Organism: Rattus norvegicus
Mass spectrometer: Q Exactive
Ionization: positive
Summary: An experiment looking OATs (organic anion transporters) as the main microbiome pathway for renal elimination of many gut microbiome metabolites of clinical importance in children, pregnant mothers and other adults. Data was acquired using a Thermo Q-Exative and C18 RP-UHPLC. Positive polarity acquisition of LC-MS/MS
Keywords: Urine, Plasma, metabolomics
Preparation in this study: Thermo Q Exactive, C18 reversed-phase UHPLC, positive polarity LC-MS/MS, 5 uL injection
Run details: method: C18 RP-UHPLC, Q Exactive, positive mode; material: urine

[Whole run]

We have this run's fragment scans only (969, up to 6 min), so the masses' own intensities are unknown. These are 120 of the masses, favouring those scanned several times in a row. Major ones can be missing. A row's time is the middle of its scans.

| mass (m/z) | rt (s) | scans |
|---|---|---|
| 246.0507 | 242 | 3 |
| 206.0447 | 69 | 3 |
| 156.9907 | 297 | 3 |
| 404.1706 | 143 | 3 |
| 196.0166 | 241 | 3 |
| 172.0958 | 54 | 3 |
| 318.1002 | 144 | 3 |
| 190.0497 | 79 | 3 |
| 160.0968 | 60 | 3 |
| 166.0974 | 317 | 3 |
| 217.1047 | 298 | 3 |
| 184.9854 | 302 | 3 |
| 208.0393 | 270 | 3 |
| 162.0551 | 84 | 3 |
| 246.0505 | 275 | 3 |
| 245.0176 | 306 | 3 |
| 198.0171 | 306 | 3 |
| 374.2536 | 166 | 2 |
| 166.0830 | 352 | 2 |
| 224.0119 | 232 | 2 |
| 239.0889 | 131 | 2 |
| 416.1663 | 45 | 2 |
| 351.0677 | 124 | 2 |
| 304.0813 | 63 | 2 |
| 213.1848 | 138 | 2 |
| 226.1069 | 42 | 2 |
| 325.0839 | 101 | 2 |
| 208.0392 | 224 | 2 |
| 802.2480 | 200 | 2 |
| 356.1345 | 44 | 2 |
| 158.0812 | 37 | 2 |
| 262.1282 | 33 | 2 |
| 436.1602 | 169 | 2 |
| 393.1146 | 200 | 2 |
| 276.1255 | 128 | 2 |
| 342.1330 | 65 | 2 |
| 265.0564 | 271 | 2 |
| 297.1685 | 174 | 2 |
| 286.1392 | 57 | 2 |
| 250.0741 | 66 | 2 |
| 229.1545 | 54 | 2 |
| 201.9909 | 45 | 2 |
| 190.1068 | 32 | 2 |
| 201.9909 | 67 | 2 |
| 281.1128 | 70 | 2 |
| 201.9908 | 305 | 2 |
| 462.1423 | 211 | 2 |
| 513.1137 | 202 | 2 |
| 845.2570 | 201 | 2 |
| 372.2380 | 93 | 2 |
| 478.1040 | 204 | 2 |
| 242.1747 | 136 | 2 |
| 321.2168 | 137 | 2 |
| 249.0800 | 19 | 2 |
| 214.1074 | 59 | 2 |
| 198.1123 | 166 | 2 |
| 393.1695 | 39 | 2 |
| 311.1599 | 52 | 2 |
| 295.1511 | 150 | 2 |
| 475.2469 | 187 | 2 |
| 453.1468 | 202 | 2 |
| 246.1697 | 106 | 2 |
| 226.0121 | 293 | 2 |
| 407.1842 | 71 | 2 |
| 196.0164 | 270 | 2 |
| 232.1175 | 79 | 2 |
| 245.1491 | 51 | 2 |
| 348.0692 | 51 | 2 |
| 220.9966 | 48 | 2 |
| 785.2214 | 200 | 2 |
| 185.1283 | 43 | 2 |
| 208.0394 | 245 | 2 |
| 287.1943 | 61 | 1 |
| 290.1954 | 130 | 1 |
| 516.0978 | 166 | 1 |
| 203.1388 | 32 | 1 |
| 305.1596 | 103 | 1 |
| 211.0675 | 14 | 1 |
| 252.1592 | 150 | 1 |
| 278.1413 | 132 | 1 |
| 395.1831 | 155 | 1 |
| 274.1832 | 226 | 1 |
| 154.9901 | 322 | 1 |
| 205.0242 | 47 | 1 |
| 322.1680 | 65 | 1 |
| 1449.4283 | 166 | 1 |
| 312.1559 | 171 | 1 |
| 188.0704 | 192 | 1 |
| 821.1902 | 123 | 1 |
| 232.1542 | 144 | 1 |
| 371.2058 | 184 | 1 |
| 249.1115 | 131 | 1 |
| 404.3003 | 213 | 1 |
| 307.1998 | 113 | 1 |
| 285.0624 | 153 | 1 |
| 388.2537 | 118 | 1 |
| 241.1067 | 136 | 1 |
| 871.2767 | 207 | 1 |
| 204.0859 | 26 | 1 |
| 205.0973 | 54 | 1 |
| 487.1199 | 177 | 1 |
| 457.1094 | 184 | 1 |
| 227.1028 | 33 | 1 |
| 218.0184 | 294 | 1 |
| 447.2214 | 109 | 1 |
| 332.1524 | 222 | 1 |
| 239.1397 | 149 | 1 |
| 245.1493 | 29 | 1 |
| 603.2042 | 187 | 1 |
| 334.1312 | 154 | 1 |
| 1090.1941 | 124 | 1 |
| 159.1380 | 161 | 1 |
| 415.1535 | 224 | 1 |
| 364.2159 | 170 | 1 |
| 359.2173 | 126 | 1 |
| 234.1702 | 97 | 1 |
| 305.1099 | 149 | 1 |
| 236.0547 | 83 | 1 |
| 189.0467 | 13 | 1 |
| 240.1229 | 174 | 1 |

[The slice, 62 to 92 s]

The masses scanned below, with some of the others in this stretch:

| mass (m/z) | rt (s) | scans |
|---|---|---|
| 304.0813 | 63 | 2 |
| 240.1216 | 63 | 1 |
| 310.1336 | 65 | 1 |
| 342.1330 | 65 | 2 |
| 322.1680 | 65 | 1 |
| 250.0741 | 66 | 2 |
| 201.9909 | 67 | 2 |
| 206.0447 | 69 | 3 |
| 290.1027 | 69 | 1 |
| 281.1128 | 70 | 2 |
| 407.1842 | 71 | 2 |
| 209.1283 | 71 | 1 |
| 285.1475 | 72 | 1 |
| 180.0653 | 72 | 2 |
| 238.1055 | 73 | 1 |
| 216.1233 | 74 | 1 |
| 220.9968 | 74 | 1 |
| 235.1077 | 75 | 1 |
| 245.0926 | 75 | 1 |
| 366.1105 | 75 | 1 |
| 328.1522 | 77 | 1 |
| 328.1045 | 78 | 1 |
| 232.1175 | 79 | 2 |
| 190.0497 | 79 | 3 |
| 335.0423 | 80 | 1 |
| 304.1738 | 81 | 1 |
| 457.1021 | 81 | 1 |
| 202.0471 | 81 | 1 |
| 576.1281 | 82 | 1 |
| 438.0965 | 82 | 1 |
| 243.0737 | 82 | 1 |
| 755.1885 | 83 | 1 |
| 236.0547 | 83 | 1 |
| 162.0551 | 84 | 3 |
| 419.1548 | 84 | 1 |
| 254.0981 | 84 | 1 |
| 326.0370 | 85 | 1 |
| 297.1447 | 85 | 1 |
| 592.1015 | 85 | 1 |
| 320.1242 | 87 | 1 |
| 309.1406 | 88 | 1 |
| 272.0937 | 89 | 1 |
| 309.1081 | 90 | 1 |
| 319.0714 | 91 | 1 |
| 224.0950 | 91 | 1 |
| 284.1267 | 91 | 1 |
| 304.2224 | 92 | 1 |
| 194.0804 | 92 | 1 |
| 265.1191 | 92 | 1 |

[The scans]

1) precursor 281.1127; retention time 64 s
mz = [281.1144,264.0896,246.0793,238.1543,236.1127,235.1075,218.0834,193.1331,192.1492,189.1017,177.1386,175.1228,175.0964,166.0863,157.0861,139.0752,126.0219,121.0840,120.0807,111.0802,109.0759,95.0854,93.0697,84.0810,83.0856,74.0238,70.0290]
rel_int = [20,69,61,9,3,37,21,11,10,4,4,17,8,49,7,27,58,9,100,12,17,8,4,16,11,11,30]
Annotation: C13H17N2O5+; most likely C13H16N2O5 as [M+H]+. No structure assigned. Estimated probability 0.98.
Assigned peaks: 70.0290 = C3H4NO+; 74.0238 = C2H4NO2+; 83.0856 = C6H11+; 84.0810 = C5H10N+; 95.0854 = C7H11+; 109.0759 = C6H9N2+; 111.0802 = C7H11O+; 120.0807 = C8H10N+; 139.0752 = C8H11O2+; 157.0861 = C8H13O3+; 166.0863 = C9H12NO2+; 175.1228 = C11H15N2+; 193.1331 = C11H17N2O+ loss of C2O4; 235.1075 = C12H15N2O3+ loss of CH2O2; 281.1144 = C13H17N2O5+ (precursor)
Candidates for C13H16N2O5 [M+H]+, with the chance of each: Asp-Phe, NC(CC(=O)O)C(=O)NC(Cc1ccccc1)C(=O)O (9%); beta-aspartyl-phenylalanine, NC(CC(=O)NC(Cc1ccccc1)C(=O)O)C(=O)O (5%); not listed (86%)

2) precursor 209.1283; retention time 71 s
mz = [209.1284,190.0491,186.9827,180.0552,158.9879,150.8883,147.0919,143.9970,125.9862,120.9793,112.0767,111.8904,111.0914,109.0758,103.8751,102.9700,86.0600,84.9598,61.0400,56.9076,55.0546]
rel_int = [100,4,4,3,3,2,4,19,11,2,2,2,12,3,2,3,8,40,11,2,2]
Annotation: Tentative composition C11H17N2O2+. This spectrum alone may not be enough to confirm it.

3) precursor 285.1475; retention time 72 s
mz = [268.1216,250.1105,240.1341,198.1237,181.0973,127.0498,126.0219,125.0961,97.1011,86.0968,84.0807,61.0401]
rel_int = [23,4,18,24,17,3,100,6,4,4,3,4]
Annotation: Tentative composition C10H25N2O5S+. Estimated probability 0.63.
Assigned peaks: 125.0961 = C8H13O+; 126.0219 = C2H8NO3S+; 181.0973 = C9H13N2O2+; 268.1216 = C10H22NO5S+ loss of NH3

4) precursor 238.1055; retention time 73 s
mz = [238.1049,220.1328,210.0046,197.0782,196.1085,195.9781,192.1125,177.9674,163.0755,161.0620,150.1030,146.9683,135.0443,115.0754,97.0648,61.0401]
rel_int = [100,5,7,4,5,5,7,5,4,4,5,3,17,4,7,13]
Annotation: Ion formula C10H17NNaO4+; adduct and structure open. Another ion of the same compound would help confirm this.

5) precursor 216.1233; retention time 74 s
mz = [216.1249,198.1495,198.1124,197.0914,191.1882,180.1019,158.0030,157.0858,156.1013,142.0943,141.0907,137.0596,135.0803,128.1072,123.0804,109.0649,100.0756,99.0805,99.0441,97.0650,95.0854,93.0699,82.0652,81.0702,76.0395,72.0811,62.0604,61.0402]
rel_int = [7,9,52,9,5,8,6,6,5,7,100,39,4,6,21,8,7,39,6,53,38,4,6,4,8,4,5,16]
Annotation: C10H18NO4+; most likely C10H17NO4 as [M+H]+. No structure assigned. Estimated probability 0.91. Class: Carboxylic acids and derivatives.
Assigned peaks: 62.0604 = C2H8NO+; 76.0395 = C2H6NO2+; 81.0702 = C6H9+; 82.0652 = C5H8N+; 95.0854 = C7H11+; 97.0650 = C6H9O+; 99.0441 = C5H7O2+; 99.0805 = C6H11O+; 100.0756 = C5H10NO+; 109.0649 = C7H9O+; 123.0804 = C8H11O+ loss of C2H7NO3; 128.1072 = C7H14NO+ loss of C3H4O3; 135.0803 = C9H11O+; 137.0596 = C8H9O2+; 141.0907 = C8H13O2+ loss of C2H5NO2; 156.1013 = C8H14NO2+ loss of C2H4O2; 157.0858 = C8H13O3+ loss of C2H5NO; 180.1019 = C10H14NO2+ loss of 2 H2O; 198.1124 = C10H16NO3+ loss of H2O; 216.1249 = C10H18NO4+ (precursor)
Candidates for C10H17NO4 [M+H]+, with the chance of each: 2-[3-(oxan-2-yl)propanoylamino]acetic acid, O=C(O)CNC(=O)CCC1CCCCO1 (8%); not listed (92%)

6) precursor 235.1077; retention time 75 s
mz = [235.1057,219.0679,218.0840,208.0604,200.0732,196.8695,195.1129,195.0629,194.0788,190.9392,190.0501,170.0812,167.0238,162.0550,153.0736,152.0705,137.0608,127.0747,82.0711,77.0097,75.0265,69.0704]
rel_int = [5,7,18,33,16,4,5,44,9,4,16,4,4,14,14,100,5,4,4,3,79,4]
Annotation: C12H15N2O3+; most likely C12H14N2O3 as [M+H]+. No structure assigned. Much of the strong signal is not assigned to this ion.

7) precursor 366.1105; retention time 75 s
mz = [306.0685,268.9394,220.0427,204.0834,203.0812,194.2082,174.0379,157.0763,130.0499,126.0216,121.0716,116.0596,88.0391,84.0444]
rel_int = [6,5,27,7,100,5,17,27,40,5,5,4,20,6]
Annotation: Tentative composition C16H20N3O5S+. Estimated probability 0.66.
Assigned peaks: 84.0444 = C4H6NO+; 88.0391 = C3H6NO2+; 126.0216 = C2H8NO3S+; 130.0499 = C5H8NO3+; 157.0763 = C10H9N2+; 174.0379 = C10H8NS+; 203.0812 = C11H11N2O2+; 220.0427 = C11H10NO2S+
Candidates for C16H19N3O5S [M+H]+, with the chance of each: CC(=O)NC(CSC(c1c[nH]c2ccccc12)C(N)C(=O)O)C(=O)O (in silico) (17%); not listed (83%)

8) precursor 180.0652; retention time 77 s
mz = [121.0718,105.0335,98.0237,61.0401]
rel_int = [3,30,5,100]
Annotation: Tentative composition C9H10NO3+. Much of the strong signal is not assigned to this ion.

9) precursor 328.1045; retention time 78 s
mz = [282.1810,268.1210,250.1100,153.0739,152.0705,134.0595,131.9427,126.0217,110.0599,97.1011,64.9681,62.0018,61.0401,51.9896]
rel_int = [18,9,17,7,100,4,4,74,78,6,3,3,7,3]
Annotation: C14H18NO8+; most likely C14H17NO8 as [M+H]+. No structure assigned. This scan alone may not settle the call. Estimated probability 0.73.
Assigned peaks: 97.1011 = C7H13+; 110.0599 = C6H8NO+; 134.0595 = C8H8NO+; 152.0705 = C8H10NO2+
Candidates for C14H17NO8 [M+H]+, with the chance of each: CC(=O)Nc1ccccc1OC1OC(C(=O)O)C(O)C(O)C1O (39%); Acetaminophen glucuronide, CC(=O)Nc1ccc(OC2OC(C(=O)O)C(O)C(O)C2O)cc1 (8%); CC(=O)Nc1ccc(OC(=O)C2OC(O)C(O)C(O)C2O)cc1 (3%); not listed (50%)

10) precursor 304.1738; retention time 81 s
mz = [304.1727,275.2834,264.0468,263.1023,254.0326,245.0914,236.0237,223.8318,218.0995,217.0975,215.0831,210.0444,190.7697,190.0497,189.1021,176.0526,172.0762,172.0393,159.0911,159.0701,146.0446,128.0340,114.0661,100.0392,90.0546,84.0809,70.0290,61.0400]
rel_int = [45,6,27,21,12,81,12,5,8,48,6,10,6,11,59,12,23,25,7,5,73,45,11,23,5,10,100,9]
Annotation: Fragments with one fitting formula: 128.0340 C5H6NO3+, 100.0392 C4H6NO2+, 90.0546 C3H8NO2+, 84.0809 C5H10N+, 70.0290 C3H4NO+.

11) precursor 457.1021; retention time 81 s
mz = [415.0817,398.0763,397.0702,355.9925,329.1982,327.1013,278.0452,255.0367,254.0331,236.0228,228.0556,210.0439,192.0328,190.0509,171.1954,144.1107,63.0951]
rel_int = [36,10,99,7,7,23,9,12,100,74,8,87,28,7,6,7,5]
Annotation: Candidate ion formulas, none certain: C17H21N4O9S+ 0.20.

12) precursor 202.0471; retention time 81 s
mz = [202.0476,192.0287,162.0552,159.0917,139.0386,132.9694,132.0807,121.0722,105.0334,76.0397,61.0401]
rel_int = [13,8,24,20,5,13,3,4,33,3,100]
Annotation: Ion formula C9H9NNaO3+; adduct and structure open. Another ion of the same compound would help confirm this. Much of the strong signal is not assigned to this ion.

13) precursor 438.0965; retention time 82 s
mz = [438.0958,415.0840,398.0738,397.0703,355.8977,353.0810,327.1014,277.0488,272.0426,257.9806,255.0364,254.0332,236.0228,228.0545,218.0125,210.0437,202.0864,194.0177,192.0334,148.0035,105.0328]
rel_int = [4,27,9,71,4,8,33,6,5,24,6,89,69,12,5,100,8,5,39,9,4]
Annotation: Candidate ion formulas, none certain: C18H20N3O8S+ 0.44.

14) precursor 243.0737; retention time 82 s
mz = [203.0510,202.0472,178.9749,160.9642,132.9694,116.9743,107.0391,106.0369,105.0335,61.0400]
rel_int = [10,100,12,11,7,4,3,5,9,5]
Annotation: Candidate ion formulas, none certain: C6H16N2O6P+ 0.19.

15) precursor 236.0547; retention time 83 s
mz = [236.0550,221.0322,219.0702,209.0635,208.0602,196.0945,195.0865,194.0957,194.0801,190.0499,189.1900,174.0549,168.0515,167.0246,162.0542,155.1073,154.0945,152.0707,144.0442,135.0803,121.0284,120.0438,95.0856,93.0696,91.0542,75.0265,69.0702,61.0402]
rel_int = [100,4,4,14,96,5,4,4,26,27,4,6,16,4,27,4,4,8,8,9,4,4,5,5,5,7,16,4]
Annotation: C11H10NO5+; most likely C11H9NO5 as [M+H]+. No structure assigned. Estimated probability 0.91.
Assigned peaks: 91.0542 = C7H7+; 120.0438 = C7H6NO+; 121.0284 = C7H5O2+; 144.0442 = C9H6NO+ loss of C2H4O4; 152.0707 = C8H10NO2+ loss of C3O3; 162.0542 = C9H8NO2+ loss of C2H2O3; 174.0549 = C10H8NO2+ loss of CH2O3; 190.0499 = C10H8NO3+ loss of CH2O2; 208.0602 = C10H10NO4+ loss of CO; 236.0550 = C11H10NO5+ (precursor)

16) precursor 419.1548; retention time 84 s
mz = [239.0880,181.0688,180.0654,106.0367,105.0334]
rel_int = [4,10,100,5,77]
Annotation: Candidate ion formulas, none certain: C22H22F3N2O3+ 0.47; C19H23N4O7+ 0.13.

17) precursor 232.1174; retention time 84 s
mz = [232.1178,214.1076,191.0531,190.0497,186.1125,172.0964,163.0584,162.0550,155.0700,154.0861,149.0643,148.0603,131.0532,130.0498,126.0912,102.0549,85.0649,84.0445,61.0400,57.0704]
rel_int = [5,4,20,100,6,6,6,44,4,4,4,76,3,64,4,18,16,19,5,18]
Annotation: C10H18NO5+; most likely C10H17NO5 as [M+H]+. No structure assigned. Estimated probability 0.99. Class: Carboxylic acids and derivatives.
Assigned peaks: 57.0704 = C4H9+; 84.0445 = C4H6NO+; 85.0649 = C5H9O+; 102.0549 = C4H8NO2+; 126.0912 = C7H12NO+; 130.0498 = C5H8NO3+; 148.0603 = C5H10NO4+ loss of C5H8O; 154.0861 = C8H12NO2+ loss of C2H6O3; 162.0550 = C9H8NO2+; 172.0964 = C8H14NO3+ loss of C2H4O2; 186.1125 = C9H16NO3+ loss of CH2O2; 232.1178 = C10H18NO5+ (precursor)

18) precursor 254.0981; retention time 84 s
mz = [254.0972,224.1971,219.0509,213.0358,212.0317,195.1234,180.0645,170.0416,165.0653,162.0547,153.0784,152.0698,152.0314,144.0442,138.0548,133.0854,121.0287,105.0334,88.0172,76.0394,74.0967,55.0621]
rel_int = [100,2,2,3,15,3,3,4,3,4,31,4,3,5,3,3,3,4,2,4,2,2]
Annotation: Fragments with one fitting formula: 76.0394 C2H6NO2+.

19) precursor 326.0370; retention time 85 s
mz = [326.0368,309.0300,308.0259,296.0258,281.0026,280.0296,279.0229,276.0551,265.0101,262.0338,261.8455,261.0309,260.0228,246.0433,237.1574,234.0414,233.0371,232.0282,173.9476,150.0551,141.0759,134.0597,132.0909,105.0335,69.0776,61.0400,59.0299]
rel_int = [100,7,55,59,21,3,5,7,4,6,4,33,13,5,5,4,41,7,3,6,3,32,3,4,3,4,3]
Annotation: Tentative composition C11H12N5O3S2+. Estimated probability 0.64.
Assigned peaks: 105.0335 = C7H5O+; 134.0597 = C8H8NO+; 150.0551 = C8H8NO2+; 232.0282 = C9H6N5OS+ loss of C2H6O2S; 246.0433 = C10H8N5OS+ loss of CH4O2S; 260.0228 = C10H6N5O2S+; 261.0309 = C10H7N5O2S+•; 276.0551 = C11H10N5O2S+ loss of H2OS; 281.0026 = C9H7N5O2S2+•; 296.0258 = C10H10N5O2S2+ loss of CH2O; 308.0259 = C11H10N5O2S2+ loss of H2O; 326.0368 = C11H12N5O3S2+ (precursor)
Candidates for C11H11N5O3S2 [M+H]+, with the chance of each: Urothion, CSc1c(C(O)CO)sc2nc3nc(N)[nH]c(=O)c3nc12 (42%); not listed (58%)

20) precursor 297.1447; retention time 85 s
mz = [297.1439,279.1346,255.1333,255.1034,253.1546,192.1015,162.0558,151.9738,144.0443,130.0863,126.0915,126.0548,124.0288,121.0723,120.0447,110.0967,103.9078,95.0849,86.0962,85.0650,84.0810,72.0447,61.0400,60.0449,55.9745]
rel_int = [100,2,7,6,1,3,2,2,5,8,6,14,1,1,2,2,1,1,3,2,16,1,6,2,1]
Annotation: C14H21N2O5+; most likely C14H20N2O5 as [M+H]+. No structure assigned. Estimated probability 0.91.
Assigned peaks: 60.0449 = C2H6NO+; 72.0447 = C3H6NO+; 84.0810 = C5H10N+; 85.0650 = C5H9O+; 86.0962 = C5H12N+; 95.0849 = C7H11+; 110.0967 = C7H12N+; 120.0447 = C7H6NO+; 126.0548 = C6H8NO2+; 126.0915 = C7H12NO+; 130.0863 = C6H12NO2+; 144.0443 = C9H6NO+; 162.0558 = C9H8NO2+; 192.1015 = C11H14NO2+; 253.1546 = C13H21N2O3+ loss of CO2; 255.1333 = C12H19N2O4+ loss of C2H2O; 279.1346 = C14H19N2O4+ loss of H2O; 297.1439 = C14H21N2O5+ (precursor)
Candidates, with the chance of each: CC(=O)NC(CCCCn1ccc(=O)c(O)c1C)C(=O)O as [M+H]+ (in silico) (7%); CC(=O)NC(CCCC[n+]1cc(O)cc(CO)c1)C(=O)O as [M]+ (6%); CC(=O)NC(CCCCn1cc(O)c(=O)cc1C)C(=O)O as [M+H]+ (in silico) (5%); not listed (82%)

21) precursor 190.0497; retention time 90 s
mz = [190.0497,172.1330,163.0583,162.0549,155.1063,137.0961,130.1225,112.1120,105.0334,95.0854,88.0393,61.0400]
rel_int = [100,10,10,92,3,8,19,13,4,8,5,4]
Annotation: Tentatively Kynurenic acid, O=C(O)c1cc(=O)c2ccccc2[nH]1 (C10H7NO3, [M+H]+). Estimated probability 0.59. Class: Quinolines and derivatives.
Assigned peaks: 105.0334 = C7H5O+ loss of C3H3NO2; 162.0549 = C9H8NO2+ loss of CO; 190.0497 = C10H8NO3+ (precursor)
Candidates for C10H7NO3 [M+H]+, with the chance of each: Kynurenic acid, O=C(O)c1cc(=O)c2ccccc2[nH]1 (59%); 8-hydroxy-2-quinolinecarboxylic acid, O=C(O)c1ccc2cccc(O)c2n1 (10%); not listed (31%)

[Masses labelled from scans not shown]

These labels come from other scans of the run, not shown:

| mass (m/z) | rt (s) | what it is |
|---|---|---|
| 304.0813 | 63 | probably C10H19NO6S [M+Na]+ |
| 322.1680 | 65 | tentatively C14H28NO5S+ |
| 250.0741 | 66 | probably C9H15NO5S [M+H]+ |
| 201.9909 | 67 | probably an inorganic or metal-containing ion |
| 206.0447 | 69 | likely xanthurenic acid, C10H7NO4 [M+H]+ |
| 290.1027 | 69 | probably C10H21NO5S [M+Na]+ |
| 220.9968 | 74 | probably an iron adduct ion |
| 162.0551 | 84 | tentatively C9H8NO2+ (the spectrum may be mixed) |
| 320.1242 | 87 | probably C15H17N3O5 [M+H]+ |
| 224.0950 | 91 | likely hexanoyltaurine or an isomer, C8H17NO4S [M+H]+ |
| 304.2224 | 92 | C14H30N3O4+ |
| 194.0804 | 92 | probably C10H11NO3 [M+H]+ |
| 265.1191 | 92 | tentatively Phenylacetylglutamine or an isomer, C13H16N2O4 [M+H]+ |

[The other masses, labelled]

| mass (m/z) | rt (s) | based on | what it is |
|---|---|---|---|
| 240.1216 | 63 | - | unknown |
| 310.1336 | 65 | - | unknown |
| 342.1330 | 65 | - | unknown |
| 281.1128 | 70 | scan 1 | probably C13H16N2O5 [M+H]+ |
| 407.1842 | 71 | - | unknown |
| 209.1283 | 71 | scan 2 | tentatively C11H17N2O2+ |
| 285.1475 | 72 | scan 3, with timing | probably [M+NH4]+ of the molecule that gives 290.1027 (C10H21NO5S) |
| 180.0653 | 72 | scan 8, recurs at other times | tentatively C9H10NO3+ (the spectrum may be mixed) (perhaps background, or a peak's tail) |
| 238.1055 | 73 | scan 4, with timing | probably [M+Na]+ of the molecule that gives 216.1233 (C10H17NO4) |
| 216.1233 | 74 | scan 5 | probably C10H17NO4 [M+H]+ |
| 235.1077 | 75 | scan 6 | probably C12H14N2O3 [M+H]+ (the spectrum may be mixed) |
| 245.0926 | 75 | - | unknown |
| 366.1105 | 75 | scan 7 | tentatively C16H20N3O5S+ |
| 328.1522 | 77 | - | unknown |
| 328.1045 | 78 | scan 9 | probably C14H17NO8 [M+H]+ |
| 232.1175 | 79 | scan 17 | probably C10H17NO5 [M+H]+ |
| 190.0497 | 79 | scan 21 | tentatively Kynurenic acid, C10H7NO3 [M+H]+ |
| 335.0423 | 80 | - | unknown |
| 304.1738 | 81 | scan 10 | unknown |
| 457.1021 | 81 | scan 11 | unknown |
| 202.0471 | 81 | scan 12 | probably C9H9NNaO3+ (the spectrum may be mixed) |
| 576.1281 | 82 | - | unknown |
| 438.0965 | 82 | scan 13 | unknown |
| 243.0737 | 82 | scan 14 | unknown |
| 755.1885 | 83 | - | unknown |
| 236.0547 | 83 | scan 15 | probably C11H9NO5 [M+H]+ |
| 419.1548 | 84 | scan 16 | unknown |
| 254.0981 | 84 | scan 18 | unknown |
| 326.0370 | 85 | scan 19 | tentatively C11H12N5O3S2+ |
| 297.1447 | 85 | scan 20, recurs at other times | probably C14H20N2O5 [M+H]+ (perhaps background, or a peak's tail) |
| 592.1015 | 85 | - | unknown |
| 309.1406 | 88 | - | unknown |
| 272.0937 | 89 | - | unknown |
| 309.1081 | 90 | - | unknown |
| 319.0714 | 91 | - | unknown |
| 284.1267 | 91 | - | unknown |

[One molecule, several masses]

- At 69 s, 2 masses probably come from one molecule, C10H21NO5S: 290.1027 [M+Na]+ and 285.1475 [M+NH4]+.
- At 74 s, 2 masses probably come from one molecule, C10H17NO4: 216.1233 [M+H]+ and 238.1055 [M+Na]+.